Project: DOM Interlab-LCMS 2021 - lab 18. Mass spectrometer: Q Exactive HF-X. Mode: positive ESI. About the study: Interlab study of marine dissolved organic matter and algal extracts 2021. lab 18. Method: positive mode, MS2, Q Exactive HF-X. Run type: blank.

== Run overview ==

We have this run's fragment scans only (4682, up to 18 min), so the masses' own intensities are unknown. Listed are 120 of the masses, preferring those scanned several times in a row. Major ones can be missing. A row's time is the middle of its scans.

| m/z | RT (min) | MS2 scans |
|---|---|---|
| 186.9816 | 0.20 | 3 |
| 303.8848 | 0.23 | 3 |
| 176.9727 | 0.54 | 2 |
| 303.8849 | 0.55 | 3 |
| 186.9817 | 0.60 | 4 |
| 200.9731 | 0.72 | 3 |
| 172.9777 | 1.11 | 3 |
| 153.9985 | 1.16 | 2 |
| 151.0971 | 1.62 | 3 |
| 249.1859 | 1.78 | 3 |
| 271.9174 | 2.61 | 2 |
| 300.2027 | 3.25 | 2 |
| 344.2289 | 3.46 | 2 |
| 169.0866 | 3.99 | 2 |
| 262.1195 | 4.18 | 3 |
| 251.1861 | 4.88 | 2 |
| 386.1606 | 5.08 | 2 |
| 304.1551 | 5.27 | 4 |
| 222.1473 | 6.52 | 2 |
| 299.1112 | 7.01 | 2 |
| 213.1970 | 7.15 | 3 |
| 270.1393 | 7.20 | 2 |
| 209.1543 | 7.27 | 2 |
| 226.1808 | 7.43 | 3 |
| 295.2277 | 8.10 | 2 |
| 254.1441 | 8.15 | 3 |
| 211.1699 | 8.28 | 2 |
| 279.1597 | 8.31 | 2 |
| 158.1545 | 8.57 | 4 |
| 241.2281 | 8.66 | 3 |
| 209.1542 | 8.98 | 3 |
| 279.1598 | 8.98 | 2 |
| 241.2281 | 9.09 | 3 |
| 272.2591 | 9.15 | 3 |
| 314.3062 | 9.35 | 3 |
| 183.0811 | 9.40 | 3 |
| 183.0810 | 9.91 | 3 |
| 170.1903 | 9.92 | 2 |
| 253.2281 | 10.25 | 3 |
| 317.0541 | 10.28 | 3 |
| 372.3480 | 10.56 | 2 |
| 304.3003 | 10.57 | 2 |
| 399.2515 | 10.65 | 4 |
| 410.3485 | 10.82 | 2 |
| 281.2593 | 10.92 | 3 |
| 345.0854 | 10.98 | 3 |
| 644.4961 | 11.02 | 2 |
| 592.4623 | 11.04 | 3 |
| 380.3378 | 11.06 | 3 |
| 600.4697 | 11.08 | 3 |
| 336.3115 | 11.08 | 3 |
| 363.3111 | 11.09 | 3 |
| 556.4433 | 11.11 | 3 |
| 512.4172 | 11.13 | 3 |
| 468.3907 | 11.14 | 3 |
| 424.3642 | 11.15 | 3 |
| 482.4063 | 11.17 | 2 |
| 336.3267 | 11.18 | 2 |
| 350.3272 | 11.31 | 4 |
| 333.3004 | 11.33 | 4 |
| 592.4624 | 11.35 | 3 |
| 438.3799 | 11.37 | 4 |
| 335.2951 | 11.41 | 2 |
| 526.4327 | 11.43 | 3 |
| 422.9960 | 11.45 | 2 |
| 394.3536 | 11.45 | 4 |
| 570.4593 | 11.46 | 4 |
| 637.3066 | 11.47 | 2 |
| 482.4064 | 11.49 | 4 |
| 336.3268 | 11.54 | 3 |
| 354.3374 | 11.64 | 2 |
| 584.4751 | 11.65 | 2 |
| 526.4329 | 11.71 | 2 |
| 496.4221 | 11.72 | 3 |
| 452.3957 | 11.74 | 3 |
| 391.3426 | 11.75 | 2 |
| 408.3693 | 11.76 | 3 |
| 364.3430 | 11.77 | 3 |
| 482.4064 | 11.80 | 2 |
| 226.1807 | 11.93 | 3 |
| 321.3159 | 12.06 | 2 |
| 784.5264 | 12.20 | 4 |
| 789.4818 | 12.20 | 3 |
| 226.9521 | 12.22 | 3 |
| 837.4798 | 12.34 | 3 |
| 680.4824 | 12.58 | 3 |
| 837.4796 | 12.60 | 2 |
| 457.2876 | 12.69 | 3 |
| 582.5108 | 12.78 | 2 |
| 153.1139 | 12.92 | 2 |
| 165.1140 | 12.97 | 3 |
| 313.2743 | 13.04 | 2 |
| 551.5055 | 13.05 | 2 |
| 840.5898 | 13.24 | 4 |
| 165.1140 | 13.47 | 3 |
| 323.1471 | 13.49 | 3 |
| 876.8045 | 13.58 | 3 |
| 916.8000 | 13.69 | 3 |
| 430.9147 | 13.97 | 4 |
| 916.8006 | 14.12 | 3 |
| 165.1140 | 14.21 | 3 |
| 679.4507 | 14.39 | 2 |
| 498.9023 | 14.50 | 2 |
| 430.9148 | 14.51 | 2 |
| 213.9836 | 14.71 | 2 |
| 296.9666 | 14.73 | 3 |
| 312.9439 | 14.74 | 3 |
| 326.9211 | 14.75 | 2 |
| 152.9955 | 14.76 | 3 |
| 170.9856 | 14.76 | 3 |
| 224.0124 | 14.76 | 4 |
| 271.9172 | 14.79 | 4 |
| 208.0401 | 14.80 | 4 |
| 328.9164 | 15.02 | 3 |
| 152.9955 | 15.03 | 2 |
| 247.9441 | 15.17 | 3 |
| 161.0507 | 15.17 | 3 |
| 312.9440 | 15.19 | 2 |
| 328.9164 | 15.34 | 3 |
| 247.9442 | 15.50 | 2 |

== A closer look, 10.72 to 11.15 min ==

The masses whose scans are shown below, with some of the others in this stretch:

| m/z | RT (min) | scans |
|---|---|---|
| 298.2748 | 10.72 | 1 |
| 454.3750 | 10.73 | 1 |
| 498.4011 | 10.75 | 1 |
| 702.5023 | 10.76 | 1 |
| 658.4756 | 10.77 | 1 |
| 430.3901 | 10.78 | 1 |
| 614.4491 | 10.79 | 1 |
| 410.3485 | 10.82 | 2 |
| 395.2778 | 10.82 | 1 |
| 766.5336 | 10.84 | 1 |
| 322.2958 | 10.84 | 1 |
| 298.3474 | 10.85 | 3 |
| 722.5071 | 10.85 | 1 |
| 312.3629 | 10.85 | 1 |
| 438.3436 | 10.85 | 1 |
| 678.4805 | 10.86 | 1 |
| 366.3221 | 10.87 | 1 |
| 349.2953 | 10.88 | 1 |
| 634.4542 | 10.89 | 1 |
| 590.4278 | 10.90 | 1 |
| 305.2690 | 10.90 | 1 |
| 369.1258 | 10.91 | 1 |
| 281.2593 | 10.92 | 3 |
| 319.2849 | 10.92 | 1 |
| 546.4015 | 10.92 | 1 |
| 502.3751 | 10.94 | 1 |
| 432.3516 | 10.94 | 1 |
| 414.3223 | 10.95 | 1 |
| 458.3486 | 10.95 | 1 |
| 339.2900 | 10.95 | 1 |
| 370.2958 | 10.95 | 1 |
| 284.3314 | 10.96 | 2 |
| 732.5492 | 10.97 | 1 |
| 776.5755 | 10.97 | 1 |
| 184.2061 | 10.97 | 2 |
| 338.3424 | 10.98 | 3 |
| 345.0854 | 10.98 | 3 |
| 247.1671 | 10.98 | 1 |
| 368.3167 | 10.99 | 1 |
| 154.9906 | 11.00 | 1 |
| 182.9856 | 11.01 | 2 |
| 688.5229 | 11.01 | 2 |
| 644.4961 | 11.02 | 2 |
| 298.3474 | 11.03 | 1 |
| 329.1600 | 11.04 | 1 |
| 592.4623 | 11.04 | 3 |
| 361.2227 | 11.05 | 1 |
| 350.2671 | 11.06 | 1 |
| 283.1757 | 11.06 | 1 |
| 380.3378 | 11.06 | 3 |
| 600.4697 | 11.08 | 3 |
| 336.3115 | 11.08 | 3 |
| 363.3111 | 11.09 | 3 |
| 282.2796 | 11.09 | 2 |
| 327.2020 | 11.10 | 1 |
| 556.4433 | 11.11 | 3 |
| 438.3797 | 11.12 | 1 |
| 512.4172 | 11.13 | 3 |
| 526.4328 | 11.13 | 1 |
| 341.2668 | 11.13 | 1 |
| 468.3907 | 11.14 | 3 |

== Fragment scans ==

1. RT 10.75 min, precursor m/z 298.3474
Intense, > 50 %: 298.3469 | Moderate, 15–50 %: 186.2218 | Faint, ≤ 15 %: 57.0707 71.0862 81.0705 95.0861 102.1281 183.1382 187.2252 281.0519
The ion is C20H44N+. Likely class: Organonitrogen compounds.
Peak formulas, by exact mass: 57.0707 C4H9+; 71.0862 C5H11+; 102.1281 C6H16N+ (loss of C14H28); 186.2218 C12H28N+ (loss of C8H16); 298.3469 C20H44N+ (precursor)

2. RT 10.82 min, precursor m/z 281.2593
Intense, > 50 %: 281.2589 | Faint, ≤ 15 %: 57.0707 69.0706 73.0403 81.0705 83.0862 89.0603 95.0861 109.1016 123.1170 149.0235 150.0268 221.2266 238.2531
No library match. No formula scored well. Precursor loses HNCO to 238.2531. Fragments with one fitting formula: 123.1170 C9H15+, 109.1016 C8H13+, 95.0861 C7H11+, 83.0862 C6H11+, 81.0705 C6H9+, 73.0403 C2H5N2O+, 69.0706 C5H9+, 57.0707 C4H9+.

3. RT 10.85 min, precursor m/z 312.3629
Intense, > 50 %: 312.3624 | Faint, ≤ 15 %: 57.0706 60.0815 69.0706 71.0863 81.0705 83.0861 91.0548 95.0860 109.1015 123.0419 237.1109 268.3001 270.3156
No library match. Formula candidates: C21H46N+ 0.69. Assuming C21H46N+: assigned product ions: 270.3156 C18H40N+, 268.3001 C18H38N+, 83.0861 C6H11+, 71.0863 C5H11+, 69.0706 C5H9+, 60.0815 C3H10N+, 57.0706 C4H9+. Precursor loses C3H6 to 270.3156.

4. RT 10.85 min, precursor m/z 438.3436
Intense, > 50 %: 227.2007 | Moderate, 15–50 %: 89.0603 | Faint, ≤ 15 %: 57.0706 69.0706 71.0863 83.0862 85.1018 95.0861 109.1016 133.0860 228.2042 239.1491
Likely formula C22H44O7 ([M+NH4]+, ion C22H48NO7+).
Chance of each structure for C22H44O7 [M+NH4]+: CCCCCCCCCCCC(=O)OCCOCCOCCOCCOCCO, p=0.51; not listed, p=0.49
Peak formulas, by exact mass: 57.0706 C4H9+; 69.0706 C5H9+; 71.0863 C5H11+; 83.0862 C6H11+; 85.1018 C6H13+; 89.0603 C4H9O2+; 95.0861 C7H11+; 109.1016 C8H13+; 133.0860 C6H13O3+; 227.2007 C14H27O2+; 239.1491 C10H23O6+ (loss of C12H25NO)

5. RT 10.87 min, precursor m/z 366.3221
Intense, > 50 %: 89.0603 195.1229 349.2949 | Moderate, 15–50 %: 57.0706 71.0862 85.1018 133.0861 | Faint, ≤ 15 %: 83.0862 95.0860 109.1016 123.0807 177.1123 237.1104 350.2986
Likely formula C19H40O5 ([M+NH4]+, ion C19H44NO5+). Likely class: Organooxygen compounds.
Chance of each structure for C19H40O5 [M+NH4]+: 2-[2-[2-(2-undecoxyethoxy)ethoxy]ethoxy]ethanol, CCCCCCCCCCCOCCOCCOCCOCCO, p=0.50; 2-[2-[2-[2-(9-methyldecoxy)ethoxy]ethoxy]ethoxy]ethanol, CC(C)CCCCCCCCOCCOCCOCCOCCO, p=0.04; not listed, p=0.46
Peak formulas, by exact mass: 57.0706 C4H9+; 71.0862 C5H11+; 83.0862 C6H11+; 85.1018 C6H13+; 95.0860 C7H11+; 109.1016 C8H13+; 123.0807 C8H11O+; 195.1229 C8H19O5+ (loss of C11H25N); 349.2949 C19H41O5+ (loss of NH3)

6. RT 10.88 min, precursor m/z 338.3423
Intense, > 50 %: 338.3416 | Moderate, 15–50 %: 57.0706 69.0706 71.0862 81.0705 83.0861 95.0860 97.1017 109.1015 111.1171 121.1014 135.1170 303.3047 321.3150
Likely formula C22H43NO ([M+H]+, ion C22H44NO+).
Peak formulas, by exact mass: 57.0706 C4H9+; 69.0706 C5H9+; 71.0862 C5H11+; 81.0705 C6H9+; 83.0861 C6H11+; 95.0860 C7H11+; 97.1017 C7H13+; 109.1015 C8H13+; 111.1171 C8H15+; 121.1014 C9H13+; 135.1170 C10H15+; 303.3047 C22H39+ (loss of H2O + NH3); 338.3416 C22H44NO+ (precursor)

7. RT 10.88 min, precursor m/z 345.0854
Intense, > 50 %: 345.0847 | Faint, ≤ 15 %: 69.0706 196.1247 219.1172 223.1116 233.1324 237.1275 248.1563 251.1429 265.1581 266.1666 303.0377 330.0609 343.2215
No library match. No formula scored well. Precursor loses C3H6 to 303.0377. Fragments with one fitting formula: 69.0706 C5H9+.

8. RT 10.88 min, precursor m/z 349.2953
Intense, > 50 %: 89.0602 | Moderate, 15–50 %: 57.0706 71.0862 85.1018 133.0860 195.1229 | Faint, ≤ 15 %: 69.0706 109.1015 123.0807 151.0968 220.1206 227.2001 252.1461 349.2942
Elutes with scan 5, and together they fit one molecule, C19H40O5, as [M+NH4]+ there and [M+H]+ here. The ion is then C19H41O5+.
Chance of each structure for C19H40O5 [M+H]+: 2-[2-[2-(2-undecoxyethoxy)ethoxy]ethoxy]ethanol, CCCCCCCCCCCOCCOCCOCCOCCO, p=0.54; 2-[2-[2-[2-(3-methyldecoxy)ethoxy]ethoxy]ethoxy]ethanol, CCCCCCCC(C)CCOCCOCCOCCOCCO, p=0.05; not listed, p=0.41
Peak formulas, by exact mass: 57.0706 C4H9+; 69.0706 C5H9+; 71.0862 C5H11+; 85.1018 C6H13+; 109.1015 C8H13+; 123.0807 C8H11O+; 151.0968 C6H15O4+ (loss of C13H26O); 195.1229 C8H19O5+ (loss of C11H22); 349.2942 C19H41O5+ (precursor)

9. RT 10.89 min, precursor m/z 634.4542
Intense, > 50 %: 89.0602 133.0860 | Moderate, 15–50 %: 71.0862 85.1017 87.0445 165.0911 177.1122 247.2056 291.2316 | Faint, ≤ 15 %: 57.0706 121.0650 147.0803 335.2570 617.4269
Putatively Nonoxynol-9 (C33H60O10, [M+NH4]+): CCCCCCCCCc1ccc(OCCOCCOCCOCCOCCOCCOCCOCCOCCO)cc1. Class: Phenol ethers.
Peak formulas, by exact mass: 57.0706 C4H9+ from *CCCC; 71.0862 C5H11+ from *CCCCC; 85.1017 C6H13+ from *CCCCCC; 87.0445 C4H7O2+; 89.0602 C4H9O2+ from *CCOCCO; 121.0650 C8H9O+; 133.0860 C6H13O3+ from *CCOCCOCCO; 147.0803 C10H11O+; 165.0911 C10H13O2+; 177.1122 C8H17O4+ from *CCOCCOCCOCCO; 617.4269 C33H61O10+ (loss of NH3)

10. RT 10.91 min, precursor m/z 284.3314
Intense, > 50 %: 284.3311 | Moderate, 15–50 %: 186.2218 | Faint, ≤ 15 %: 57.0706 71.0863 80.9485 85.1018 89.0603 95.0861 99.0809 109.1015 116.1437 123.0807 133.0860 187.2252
Tentative composition C19H42N+.
Peak formulas, by exact mass: 57.0706 C4H9+; 71.0863 C5H11+; 85.1018 C6H13+ (loss of C13H29N); 116.1437 C7H18N+ (loss of C12H24); 186.2218 C12H28N+ (loss of C7H14); 284.3311 C19H42N+ (precursor)

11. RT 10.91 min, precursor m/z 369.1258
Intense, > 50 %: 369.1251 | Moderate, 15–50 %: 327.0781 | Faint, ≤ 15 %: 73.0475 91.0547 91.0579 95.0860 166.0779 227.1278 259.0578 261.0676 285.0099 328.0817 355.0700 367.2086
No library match. No formula scored well. Precursor loses C3H6 to 327.0781. Fragments with one fitting formula: 95.0860 C7H11+, 91.0547 C7H7+.

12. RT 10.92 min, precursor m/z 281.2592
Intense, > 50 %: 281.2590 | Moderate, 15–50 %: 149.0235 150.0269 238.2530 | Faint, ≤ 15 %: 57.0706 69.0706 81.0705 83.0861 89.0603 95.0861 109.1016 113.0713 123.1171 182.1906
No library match. No formula scored well. Precursor loses HNCO to 238.2530. Fragments with one fitting formula: 123.1171 C9H15+, 113.0713 C5H9N2O+, 109.1016 C8H13+, 95.0861 C7H11+, 83.0861 C6H11+, 81.0705 C6H9+, 69.0706 C5H9+, 57.0706 C4H9+.

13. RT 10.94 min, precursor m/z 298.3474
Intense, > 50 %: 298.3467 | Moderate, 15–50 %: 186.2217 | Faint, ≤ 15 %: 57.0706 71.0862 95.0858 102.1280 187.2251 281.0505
The ion is C20H44N+. Likely class: Organonitrogen compounds.
Peak formulas, by exact mass: 57.0706 C4H9+; 71.0862 C5H11+; 102.1280 C6H16N+ (loss of C14H28); 186.2217 C12H28N+ (loss of C8H16); 298.3467 C20H44N+ (precursor)

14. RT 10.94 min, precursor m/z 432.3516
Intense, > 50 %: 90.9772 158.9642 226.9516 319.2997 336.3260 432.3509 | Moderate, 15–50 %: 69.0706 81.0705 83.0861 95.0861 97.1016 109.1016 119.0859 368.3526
Tentative composition C24H50NO3S+.
Peak formulas, by exact mass: 69.0706 C5H9+; 81.0705 C6H9+; 83.0861 C6H11+; 95.0861 C7H11+; 97.1016 C7H13+; 109.1016 C8H13+; 119.0859 C9H11+; 319.2997 C22H39O+; 368.3526 C23H46NO2+ (loss of CH4OS); 432.3509 C24H50NO3S+ (precursor)

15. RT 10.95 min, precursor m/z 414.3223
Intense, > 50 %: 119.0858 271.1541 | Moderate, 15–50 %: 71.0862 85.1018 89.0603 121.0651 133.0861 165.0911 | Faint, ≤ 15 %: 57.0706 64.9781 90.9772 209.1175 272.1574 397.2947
The ion is C23H44NO5+.
Peak formulas, by exact mass: 57.0706 C4H9+; 71.0862 C5H11+; 85.1018 C6H13+; 119.0858 C9H11+; 121.0651 C8H9O+; 165.0911 C10H13O2+; 209.1175 C12H17O3+; 271.1541 C14H23O5+ (loss of C9H21N)

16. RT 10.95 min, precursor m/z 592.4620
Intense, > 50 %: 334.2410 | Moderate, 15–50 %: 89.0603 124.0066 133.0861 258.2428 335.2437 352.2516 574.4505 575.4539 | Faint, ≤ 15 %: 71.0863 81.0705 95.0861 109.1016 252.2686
The ion is C32H66NO6S+. Likely class: Fatty Acyls.
Peak formulas, by exact mass: 71.0863 C5H11+; 81.0705 C6H9+; 95.0861 C7H11+; 109.1016 C8H13+; 124.0066 C2H6NO3S+; 252.2686 C17H34N+; 258.2428 C15H32NO2+; 352.2516 C17H38NO4S+; 574.4505 C32H64NO5S+ (loss of H2O)

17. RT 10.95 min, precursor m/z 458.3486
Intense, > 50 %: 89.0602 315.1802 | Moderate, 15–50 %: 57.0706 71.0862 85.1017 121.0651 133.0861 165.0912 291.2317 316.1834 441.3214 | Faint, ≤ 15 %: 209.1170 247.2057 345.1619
Likely formula C25H44O6 ([M+NH4]+, ion C25H48NO6+). Likely class: Benzene and substituted derivatives.
Chance of each structure for C25H44O6 [M+NH4]+: CCCCCCC(C)(C)c1ccc(OCCOCCOCCOCCOCCO)cc1, p=0.28; CCCCCCCCCc1ccc(OCCOCCOCCOCCOCCO)cc1, p=0.14; not listed, p=0.58
Peak formulas, by exact mass: 57.0706 C4H9+; 71.0862 C5H11+; 85.1017 C6H13+; 121.0651 C8H9O+; 165.0912 C10H13O2+; 209.1170 C12H17O3+; 247.2057 C17H27O+; 315.1802 C16H27O6+ (loss of C9H21N); 441.3214 C25H45O6+ (loss of NH3)

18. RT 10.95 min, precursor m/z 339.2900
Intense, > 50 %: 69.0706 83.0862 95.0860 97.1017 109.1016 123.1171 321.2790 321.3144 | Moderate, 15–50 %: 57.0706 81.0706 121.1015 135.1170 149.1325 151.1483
The ion is C21H39O3+.
Peak formulas, by exact mass: 57.0706 C4H9+; 69.0706 C5H9+; 81.0706 C6H9+; 83.0862 C6H11+; 95.0860 C7H11+; 97.1017 C7H13+; 109.1016 C8H13+; 121.1015 C9H13+; 123.1171 C9H15+; 135.1170 C10H15+; 149.1325 C11H17+ (loss of C10H22O3); 151.1483 C11H19+ (loss of C10H20O3); 321.2790 C21H37O2+ (loss of H2O)

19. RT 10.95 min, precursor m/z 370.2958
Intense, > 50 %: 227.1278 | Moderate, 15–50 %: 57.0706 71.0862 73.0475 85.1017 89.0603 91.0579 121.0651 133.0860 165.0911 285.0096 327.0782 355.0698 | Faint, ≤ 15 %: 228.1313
Likely formula C21H36O4 ([M+NH4]+, ion C21H40NO4+). Likely class: Phenol ethers.
Chance of each structure for C21H36O4 [M+NH4]+: CCCCCCC(C)(C)c1ccc(OCCOCCOCCO)cc1, p=0.12; not listed, p=0.88
Peak formulas, by exact mass: 57.0706 C4H9+; 71.0862 C5H11+; 85.1017 C6H13+; 121.0651 C8H9O+; 165.0911 C10H13O2+; 227.1278 C12H19O4+ (loss of C9H21N)

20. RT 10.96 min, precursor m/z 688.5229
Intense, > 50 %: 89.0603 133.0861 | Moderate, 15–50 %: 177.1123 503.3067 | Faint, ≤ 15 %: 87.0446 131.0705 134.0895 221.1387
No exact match. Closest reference: Polidocanol, CCCCCCCCCCCCOCCOCCOCCOCCOCCOCCOCCOCCOCCO ([M+NH4]+ 600.4681), shifted by +88.0524 (+C4H8O2). Likely C34H70O12, observed as [M+NH4]+. The link is tentative.
Peak formulas, by exact mass: 87.0446 C4H7O2+; 89.0603 C4H9O2+; 131.0705 C6H11O3+; 133.0861 C6H13O3+; 177.1123 C8H17O4+; 221.1387 C10H21O5+; 503.3067 C22H47O12+ (loss of C12H27N)

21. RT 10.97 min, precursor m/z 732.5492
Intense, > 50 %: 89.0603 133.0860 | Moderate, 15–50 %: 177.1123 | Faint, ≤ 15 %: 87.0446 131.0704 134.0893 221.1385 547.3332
Tentatively CCCCCCCCCCCCOCCOCCOCCOCCOCCOCCOCCOCCOCCOCCOCCOCCO or a related isomer (C36H74O13, [M+NH4]+). Likely class: Organooxygen compounds.
Peak formulas, by exact mass: 87.0446 C4H7O2+; 89.0603 C4H9O2+; 131.0704 C6H11O3+; 133.0860 C6H13O3+; 177.1123 C8H17O4+; 221.1385 C10H21O5+; 547.3332 C24H51O13+ (loss of C12H27N)

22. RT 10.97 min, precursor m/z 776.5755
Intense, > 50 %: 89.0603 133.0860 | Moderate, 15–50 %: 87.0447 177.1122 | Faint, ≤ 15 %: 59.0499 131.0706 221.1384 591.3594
Tentative composition C38H82NO14+. Likely class: Organooxygen compounds.
Chance of each structure for C38H78O14 [M+NH4]+: CCCCCCCCCCCCOCCOCCOCCOCCOCCOCCOCCOCCOCCOCCOCCOCCOCCO, p=0.42; not listed, p=0.58
Peak formulas, by exact mass: 59.0499 C3H7O+; 87.0447 C4H7O2+; 89.0603 C4H9O2+; 131.0706 C6H11O3+; 133.0860 C6H13O3+; 177.1122 C8H17O4+; 221.1384 C10H21O5+; 591.3594 C26H55O14+ (loss of C12H27N)

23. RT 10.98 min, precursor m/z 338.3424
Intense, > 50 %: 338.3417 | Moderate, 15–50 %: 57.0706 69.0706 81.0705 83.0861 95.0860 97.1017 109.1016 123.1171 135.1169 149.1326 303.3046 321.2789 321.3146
The ion is C22H44NO+.
Peak formulas, by exact mass: 57.0706 C4H9+; 69.0706 C5H9+; 81.0705 C6H9+; 83.0861 C6H11+; 95.0860 C7H11+; 97.1017 C7H13+; 109.1016 C8H13+; 123.1171 C9H15+; 135.1169 C10H15+; 149.1326 C11H17+; 338.3417 C22H44NO+ (precursor)

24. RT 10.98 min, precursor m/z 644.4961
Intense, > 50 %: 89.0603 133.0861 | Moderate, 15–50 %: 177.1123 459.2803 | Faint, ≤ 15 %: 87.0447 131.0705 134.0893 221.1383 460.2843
Likely formula C32H66O11 ([M+NH4]+, ion C32H70NO11+). Likely class: Organooxygen compounds.
Chance of each structure for C32H66O11 [M+NH4]+: CCCCCCCCCCCCOCCOCCOCCOCCOCCOCCOCCOCCOCCOCCO, p=0.37; CC(C)CC(C)CC(CC(C)C)OCCOCCOCCOCCOCCOCCOCCOCCOCCOCCO, p=0.06; CCCCCCCCCCC(C)OCCOCCOCCOCCOCCOCCOCCOCCOCCOCCO (in silico), p=0.04; not listed, p=0.53
Peak formulas, by exact mass: 87.0447 C4H7O2+; 89.0603 C4H9O2+; 131.0705 C6H11O3+; 133.0861 C6H13O3+; 177.1123 C8H17O4+; 221.1383 C10H21O5+; 459.2803 C20H43O11+ (loss of C12H27N)

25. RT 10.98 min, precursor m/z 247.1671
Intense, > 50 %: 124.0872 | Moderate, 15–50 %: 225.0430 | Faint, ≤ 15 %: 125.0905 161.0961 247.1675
The ion is C12H19N6+.
Peak formulas, by exact mass: 124.0872 C6H10N3+ (loss of C6H9N3); 247.1675 C12H19N6+ (precursor)

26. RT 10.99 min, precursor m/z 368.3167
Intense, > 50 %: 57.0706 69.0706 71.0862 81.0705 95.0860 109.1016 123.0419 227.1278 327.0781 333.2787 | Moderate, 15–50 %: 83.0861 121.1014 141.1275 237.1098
The ion is C22H42NO3+.
Peak formulas, by exact mass: 57.0706 C4H9+; 69.0706 C5H9+; 71.0862 C5H11+; 81.0705 C6H9+; 83.0861 C6H11+; 95.0860 C7H11+; 109.1016 C8H13+; 121.1014 C9H13+; 141.1275 C9H17O+

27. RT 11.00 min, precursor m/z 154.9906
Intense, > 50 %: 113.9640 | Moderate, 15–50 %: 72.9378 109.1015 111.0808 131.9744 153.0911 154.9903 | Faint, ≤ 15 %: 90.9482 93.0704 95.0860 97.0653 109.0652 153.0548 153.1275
Likely iron adduct ion: FeC4H7N2O+.

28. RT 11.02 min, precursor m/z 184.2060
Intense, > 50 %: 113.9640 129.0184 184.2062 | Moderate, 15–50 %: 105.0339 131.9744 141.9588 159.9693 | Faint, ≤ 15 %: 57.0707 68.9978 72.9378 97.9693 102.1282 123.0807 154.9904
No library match. No formula scored well. Fragments with one fitting formula: 102.1282 C6H16N+, 57.0707 C4H9+.

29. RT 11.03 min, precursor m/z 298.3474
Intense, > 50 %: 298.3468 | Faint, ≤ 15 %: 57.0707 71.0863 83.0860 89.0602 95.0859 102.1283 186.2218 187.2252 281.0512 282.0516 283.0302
The ion is C20H44N+. Likely class: Organonitrogen compounds.
Peak formulas, by exact mass: 57.0707 C4H9+; 71.0863 C5H11+; 83.0860 C6H11+; 102.1283 C6H16N+ (loss of C14H28); 186.2218 C12H28N+ (loss of C8H16); 298.3468 C20H44N+ (precursor)

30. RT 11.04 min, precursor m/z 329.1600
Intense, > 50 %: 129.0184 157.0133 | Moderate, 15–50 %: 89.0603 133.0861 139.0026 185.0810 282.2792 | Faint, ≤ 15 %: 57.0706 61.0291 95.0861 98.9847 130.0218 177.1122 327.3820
Likely formula C16H24O7 ([M+H]+, ion C16H25O7+).
Peak formulas, by exact mass: 57.0706 C4H9+; 61.0291 C2H5O2+; 89.0603 C4H9O2+; 95.0861 C7H11+; 129.0184 C5H5O4+; 133.0861 C6H13O3+ (loss of C10H12O4); 157.0133 C6H5O5+ (loss of C10H20O2); 177.1122 C8H17O4+ (loss of C8H8O3); 185.0810 C9H13O4+ (loss of C7H12O3)

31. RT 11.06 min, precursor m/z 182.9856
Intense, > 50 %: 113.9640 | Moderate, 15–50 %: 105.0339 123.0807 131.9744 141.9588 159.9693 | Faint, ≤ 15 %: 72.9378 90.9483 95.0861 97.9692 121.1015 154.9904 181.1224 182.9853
Likely inorganic or metal-containing ion.

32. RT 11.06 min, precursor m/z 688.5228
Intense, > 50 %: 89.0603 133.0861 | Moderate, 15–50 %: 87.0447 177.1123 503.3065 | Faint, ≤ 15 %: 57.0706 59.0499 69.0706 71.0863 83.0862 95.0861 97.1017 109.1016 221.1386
Likely formula C34H70O12 ([M+NH4]+, ion C34H74NO12+). Likely class: Organooxygen compounds.
Chance of each structure for C34H70O12 [M+NH4]+: CCCCCCCCCCCCOCCOCCOCCOCCOCCOCCOCCOCCOCCOCCOCCO, p=0.36; CCCCCCCCCCC(C)OCCOCCOCCOCCOCCOCCOCCOCCOCCOCCOCCO (in silico), p=0.04; not listed, p=0.60
Peak formulas, by exact mass: 57.0706 C4H9+; 59.0499 C3H7O+; 69.0706 C5H9+; 71.0863 C5H11+; 83.0862 C6H11+; 87.0447 C4H7O2+; 89.0603 C4H9O2+; 95.0861 C7H11+; 97.1017 C7H13+; 109.1016 C8H13+; 133.0861 C6H13O3+; 177.1123 C8H17O4+; 221.1386 C10H21O5+; 503.3065 C22H47O12+ (loss of C12H27N)

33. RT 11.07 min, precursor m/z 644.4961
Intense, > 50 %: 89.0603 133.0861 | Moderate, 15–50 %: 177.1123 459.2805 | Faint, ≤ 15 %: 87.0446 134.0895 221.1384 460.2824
Level 3: related to the [M+NH4]+ ion of Polidocanol, CCCCCCCCCCCCOCCOCCOCCOCCOCCOCCOCCOCCOCCO, with +C2H4O (+44.0262 Da). That gives C32H66O11 ([M+NH4]+). The link is tentative.
Peak formulas, by exact mass: 87.0446 C4H7O2+; 89.0603 C4H9O2+; 133.0861 C6H13O3+; 177.1123 C8H17O4+; 221.1384 C10H21O5+; 459.2805 C20H43O11+ (loss of C12H27N)

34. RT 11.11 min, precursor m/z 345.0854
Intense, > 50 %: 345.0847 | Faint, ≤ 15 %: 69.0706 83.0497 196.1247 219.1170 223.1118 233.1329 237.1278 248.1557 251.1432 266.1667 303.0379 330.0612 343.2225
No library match. No formula scored well. Precursor loses C3H6 to 303.0379. Fragments with one fitting formula: 83.0497 C5H7O+, 69.0706 C5H9+.

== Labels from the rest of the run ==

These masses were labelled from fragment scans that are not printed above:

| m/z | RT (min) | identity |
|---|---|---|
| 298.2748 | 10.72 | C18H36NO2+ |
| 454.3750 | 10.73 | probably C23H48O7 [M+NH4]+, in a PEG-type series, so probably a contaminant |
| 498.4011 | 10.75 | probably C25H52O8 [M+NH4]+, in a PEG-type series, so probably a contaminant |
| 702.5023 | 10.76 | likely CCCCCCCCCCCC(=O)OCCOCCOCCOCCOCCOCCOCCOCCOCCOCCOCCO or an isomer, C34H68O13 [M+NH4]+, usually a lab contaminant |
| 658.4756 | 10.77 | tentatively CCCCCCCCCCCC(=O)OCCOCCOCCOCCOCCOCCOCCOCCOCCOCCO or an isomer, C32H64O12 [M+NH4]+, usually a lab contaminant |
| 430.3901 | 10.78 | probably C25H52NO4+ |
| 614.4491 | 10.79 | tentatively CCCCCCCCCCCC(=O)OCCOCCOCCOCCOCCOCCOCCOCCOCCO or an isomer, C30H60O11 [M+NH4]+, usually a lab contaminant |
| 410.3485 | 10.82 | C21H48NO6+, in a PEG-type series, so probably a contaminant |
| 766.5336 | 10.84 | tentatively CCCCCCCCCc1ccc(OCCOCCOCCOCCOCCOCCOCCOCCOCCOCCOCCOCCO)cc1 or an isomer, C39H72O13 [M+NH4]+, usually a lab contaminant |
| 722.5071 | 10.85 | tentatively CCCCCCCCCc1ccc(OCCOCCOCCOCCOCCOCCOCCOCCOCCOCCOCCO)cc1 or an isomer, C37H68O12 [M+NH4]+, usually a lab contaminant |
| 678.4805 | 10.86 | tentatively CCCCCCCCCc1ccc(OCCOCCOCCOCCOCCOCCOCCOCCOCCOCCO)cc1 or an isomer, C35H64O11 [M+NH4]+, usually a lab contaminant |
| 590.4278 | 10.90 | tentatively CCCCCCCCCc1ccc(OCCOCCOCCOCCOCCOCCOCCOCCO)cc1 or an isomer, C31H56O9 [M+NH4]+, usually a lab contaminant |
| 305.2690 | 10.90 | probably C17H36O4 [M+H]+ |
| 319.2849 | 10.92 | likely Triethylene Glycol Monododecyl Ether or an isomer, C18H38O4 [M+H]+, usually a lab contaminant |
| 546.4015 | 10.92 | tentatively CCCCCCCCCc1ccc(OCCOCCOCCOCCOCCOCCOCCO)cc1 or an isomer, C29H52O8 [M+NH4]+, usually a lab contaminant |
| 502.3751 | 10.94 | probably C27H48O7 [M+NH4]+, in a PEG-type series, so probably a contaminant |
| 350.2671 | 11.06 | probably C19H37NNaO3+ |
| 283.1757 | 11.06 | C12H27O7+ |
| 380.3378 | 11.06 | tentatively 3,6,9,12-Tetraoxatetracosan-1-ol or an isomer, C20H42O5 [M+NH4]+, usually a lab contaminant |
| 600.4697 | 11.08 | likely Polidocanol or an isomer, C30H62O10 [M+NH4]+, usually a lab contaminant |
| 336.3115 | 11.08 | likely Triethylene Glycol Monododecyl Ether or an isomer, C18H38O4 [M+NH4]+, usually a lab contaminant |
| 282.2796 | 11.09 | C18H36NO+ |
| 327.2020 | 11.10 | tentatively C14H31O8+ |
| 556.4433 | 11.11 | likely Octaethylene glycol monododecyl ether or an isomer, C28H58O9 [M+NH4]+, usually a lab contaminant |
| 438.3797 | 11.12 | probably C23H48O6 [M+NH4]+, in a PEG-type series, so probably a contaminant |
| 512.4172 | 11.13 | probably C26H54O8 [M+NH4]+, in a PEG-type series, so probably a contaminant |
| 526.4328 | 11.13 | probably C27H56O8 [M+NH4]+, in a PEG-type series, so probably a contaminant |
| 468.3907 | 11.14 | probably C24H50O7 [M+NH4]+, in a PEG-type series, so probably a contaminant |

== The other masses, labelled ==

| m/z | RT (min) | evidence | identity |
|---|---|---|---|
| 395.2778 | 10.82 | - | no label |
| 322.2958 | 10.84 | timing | probably [M+NH4]+ of the molecule that gives 305.2690 (C17H36O4) |
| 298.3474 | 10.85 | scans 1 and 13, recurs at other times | C20H44N+ (perhaps background, or a peak's tail) |
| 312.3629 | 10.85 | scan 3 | no label |
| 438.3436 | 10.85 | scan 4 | probably C22H44O7 [M+NH4]+ |
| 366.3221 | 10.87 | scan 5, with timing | probably [M+NH4]+ of the molecule that gives 349.2953 (C19H40O5) |
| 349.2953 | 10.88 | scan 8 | probably C19H40O5 [M+H]+ |
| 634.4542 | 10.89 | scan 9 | putatively Nonoxynol-9, C33H60O10 [M+NH4]+, usually a lab contaminant |
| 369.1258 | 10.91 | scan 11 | no label |
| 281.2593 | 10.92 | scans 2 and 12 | no label |
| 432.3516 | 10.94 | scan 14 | tentatively C24H50NO3S+ |
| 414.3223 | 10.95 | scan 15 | C23H44NO5+, in a PEG-type series, so probably a contaminant |
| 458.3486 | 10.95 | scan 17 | probably C25H44O6 [M+NH4]+, in a PEG-type series, so probably a contaminant |
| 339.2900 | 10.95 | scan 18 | C21H39O3+ |
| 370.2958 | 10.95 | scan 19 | probably C21H36O4 [M+NH4]+, in a PEG-type series, so probably a contaminant |
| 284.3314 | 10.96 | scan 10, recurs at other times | tentatively C19H42N+ (perhaps background, or a peak's tail) |
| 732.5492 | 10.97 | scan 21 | tentatively CCCCCCCCCCCCOCCOCCOCCOCCOCCOCCOCCOCCOCCOCCOCCOCCO or an isomer, C36H74O13 [M+NH4]+, usually a lab contaminant |
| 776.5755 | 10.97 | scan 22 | tentatively C38H82NO14+, in a PEG-type series, so probably a contaminant |
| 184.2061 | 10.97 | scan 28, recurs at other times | no label (perhaps background, or a peak's tail) |
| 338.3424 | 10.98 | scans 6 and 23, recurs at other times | probably C22H43NO [M+H]+ (perhaps background, or a peak's tail) |
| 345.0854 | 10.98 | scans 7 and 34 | no label |
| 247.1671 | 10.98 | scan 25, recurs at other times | C12H19N6+ (perhaps background, or a peak's tail) |
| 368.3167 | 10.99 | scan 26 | C22H42NO3+ |
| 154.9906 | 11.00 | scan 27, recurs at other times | probably an iron adduct ion (perhaps background, or a peak's tail) |
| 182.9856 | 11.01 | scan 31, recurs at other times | probably an inorganic or metal-containing ion (perhaps background, or a peak's tail) |
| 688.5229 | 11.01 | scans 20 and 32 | probably C34H70O12 [M+NH4]+, in a PEG-type series, so probably a contaminant |
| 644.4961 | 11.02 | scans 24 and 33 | probably C32H66O11 [M+NH4]+, in a PEG-type series, so probably a contaminant |
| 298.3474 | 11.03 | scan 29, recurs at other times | C20H44N+ (perhaps background, or a peak's tail) |
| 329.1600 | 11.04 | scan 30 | probably C16H24O7 [M+H]+ |
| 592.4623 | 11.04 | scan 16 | C32H66NO6S+ |
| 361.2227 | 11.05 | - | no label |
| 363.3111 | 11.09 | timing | probably [M+H]+ of the molecule that gives 380.3378 (tentatively 3,6,9,12-Tetraoxatetracosan-1-ol or an isomer), usually a lab contaminant |
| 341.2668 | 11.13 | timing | probably [M+Na]+ of the molecule that gives 336.3115 (likely Triethylene Glycol Monododecyl Ether or an isomer), usually a lab contaminant |

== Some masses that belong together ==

- At 10.88 min, 2 masses probably come from one molecule, C19H40O5: 349.2953 [M+H]+ and 366.3221 [M+NH4]+.
- At 10.90 min, 2 masses probably come from one molecule, C17H36O4: 305.2690 [M+H]+ and 322.2958 [M+NH4]+.
- At 11.06 min, 2 masses probably come from one molecule, tentatively 3,6,9,12-Tetraoxatetracosan-1-ol or an isomer (C20H42O5), usually a lab contaminant: 380.3378 [M+NH4]+ and 363.3111 [M+H]+.
- At 11.08 min, 2 masses probably come from one molecule, likely Triethylene Glycol Monododecyl Ether or an isomer (C18H38O4), usually a lab contaminant: 336.3115 [M+NH4]+ and 341.2668 [M+Na]+.